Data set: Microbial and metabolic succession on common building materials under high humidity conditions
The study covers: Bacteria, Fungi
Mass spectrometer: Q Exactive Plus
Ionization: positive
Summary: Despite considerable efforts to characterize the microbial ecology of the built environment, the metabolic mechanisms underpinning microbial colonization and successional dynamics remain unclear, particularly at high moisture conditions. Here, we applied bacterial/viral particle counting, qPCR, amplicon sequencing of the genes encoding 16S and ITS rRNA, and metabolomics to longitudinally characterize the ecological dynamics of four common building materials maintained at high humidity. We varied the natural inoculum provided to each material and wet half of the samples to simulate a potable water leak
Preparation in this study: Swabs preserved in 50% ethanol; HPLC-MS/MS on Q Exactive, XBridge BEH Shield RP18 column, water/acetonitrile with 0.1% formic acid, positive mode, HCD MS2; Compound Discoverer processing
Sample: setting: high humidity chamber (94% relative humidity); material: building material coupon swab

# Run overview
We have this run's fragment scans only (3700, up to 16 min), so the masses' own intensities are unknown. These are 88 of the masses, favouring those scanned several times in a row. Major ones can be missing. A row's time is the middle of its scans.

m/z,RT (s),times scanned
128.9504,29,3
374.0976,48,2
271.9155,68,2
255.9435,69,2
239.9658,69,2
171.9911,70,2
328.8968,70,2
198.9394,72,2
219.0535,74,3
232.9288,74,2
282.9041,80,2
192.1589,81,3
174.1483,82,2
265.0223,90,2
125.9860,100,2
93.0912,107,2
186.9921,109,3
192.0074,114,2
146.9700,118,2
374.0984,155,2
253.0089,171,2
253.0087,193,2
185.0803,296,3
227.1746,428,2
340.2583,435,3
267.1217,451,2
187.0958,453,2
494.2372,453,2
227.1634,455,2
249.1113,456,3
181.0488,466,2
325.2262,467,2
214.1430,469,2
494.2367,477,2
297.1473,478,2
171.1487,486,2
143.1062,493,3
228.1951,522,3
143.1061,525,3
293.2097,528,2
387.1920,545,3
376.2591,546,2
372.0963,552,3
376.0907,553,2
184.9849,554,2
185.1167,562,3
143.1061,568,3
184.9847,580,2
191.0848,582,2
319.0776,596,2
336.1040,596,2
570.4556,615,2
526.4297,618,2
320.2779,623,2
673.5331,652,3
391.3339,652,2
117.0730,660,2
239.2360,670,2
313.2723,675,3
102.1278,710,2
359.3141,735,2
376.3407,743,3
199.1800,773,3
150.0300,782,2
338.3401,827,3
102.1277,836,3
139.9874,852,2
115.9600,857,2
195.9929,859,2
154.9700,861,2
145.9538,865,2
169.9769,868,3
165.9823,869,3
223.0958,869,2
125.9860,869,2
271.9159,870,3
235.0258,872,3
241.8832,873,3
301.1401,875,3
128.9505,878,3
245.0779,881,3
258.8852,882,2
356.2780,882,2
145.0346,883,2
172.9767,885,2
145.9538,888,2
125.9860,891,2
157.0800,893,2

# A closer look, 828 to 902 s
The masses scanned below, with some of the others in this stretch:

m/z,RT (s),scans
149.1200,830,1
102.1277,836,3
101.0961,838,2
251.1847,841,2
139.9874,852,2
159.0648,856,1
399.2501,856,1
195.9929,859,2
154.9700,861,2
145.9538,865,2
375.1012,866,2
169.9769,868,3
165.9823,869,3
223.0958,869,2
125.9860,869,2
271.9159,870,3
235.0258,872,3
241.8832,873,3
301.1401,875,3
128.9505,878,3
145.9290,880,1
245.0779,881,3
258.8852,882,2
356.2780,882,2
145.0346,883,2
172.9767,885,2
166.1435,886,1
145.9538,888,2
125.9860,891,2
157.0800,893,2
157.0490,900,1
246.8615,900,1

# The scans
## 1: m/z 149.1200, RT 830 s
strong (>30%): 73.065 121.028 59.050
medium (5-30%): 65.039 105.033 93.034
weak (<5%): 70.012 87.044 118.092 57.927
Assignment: Unknown.

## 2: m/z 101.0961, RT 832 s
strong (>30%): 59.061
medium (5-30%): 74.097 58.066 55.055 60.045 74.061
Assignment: Ion formula probably C6H13O+. This scan alone may not settle the call. Much of the strong signal is not assigned to this ion.

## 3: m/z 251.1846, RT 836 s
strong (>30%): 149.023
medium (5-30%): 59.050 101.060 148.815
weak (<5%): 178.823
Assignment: Small ions: 59.050 C3H7O+.

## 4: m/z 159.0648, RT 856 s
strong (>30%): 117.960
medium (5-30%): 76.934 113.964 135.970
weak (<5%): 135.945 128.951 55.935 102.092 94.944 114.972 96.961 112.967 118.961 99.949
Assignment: Reads as inorganic or metal-containing ion. Estimated probability 0.80.

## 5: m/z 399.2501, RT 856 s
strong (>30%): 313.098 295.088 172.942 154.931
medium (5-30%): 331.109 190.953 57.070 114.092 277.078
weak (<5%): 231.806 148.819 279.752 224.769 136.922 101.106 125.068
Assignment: Small ions: 114.092 C6H12NO+, 57.070 C4H9+.

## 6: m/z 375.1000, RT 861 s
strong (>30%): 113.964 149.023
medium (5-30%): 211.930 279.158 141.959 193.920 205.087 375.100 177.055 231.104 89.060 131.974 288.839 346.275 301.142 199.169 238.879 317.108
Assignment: Small ions: 89.060 C4H9O2+. Formula candidates: C18H19N2O5S+, score 0.45.

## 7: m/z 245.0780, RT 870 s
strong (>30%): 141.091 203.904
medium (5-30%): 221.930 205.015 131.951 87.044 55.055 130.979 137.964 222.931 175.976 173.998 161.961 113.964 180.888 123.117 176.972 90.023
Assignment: The ion is C12H14NaO4+. This ion alone may not settle the call. Much of the strong signal is not assigned to this ion.

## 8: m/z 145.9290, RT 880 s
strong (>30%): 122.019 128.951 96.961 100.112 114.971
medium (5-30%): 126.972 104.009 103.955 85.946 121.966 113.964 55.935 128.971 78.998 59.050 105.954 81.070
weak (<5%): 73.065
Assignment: Reads as iron adduct ion (FeC2H2O4+). Estimated probability 0.95.

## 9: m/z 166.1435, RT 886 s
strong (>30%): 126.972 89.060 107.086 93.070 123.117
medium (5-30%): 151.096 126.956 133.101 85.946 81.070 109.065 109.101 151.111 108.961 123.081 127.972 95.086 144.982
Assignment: Unassigned.

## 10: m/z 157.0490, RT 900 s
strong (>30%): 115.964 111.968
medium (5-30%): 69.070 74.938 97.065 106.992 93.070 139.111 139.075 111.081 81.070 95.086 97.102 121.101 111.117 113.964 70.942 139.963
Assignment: Ion formula probably C7H9O4+. The call may need more than this one scan. Much of the strong signal is not assigned to this ion.

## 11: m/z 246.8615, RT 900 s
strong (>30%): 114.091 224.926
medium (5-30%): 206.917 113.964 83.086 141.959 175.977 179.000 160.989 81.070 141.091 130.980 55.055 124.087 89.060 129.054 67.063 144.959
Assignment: Reads as inorganic or metal-containing ion. Estimated probability 0.80.

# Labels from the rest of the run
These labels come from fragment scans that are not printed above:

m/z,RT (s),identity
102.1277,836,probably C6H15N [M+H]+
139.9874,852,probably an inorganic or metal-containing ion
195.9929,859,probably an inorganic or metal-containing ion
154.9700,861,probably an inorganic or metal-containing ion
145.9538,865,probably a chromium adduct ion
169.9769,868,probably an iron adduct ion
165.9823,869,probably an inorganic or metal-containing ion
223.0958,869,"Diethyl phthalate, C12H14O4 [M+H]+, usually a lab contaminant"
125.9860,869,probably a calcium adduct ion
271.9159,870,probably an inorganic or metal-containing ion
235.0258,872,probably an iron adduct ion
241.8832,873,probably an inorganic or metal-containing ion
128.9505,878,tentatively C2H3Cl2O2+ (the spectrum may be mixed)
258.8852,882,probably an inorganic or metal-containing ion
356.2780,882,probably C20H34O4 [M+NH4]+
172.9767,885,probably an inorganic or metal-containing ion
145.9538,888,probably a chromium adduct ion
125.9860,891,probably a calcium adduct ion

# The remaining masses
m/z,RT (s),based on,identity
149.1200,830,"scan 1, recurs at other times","not assigned (perhaps background, or a peak's tail)"
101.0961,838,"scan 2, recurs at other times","tentatively C6H13O+ (the spectrum may be mixed) (perhaps background, or a peak's tail)"
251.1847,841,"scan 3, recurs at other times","not assigned (perhaps background, or a peak's tail)"
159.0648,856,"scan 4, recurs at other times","probably an inorganic or metal-containing ion (perhaps background, or a peak's tail)"
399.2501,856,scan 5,not assigned
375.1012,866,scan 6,not assigned
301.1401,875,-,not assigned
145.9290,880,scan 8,probably an iron adduct ion
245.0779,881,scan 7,probably C12H14NaO4+ (the spectrum may be mixed)
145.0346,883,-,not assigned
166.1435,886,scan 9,not assigned
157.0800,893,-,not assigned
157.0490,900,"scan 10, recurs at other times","tentatively C7H9O4+ (the spectrum may be mixed) (perhaps background, or a peak's tail)"
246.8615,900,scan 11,probably an inorganic or metal-containing ion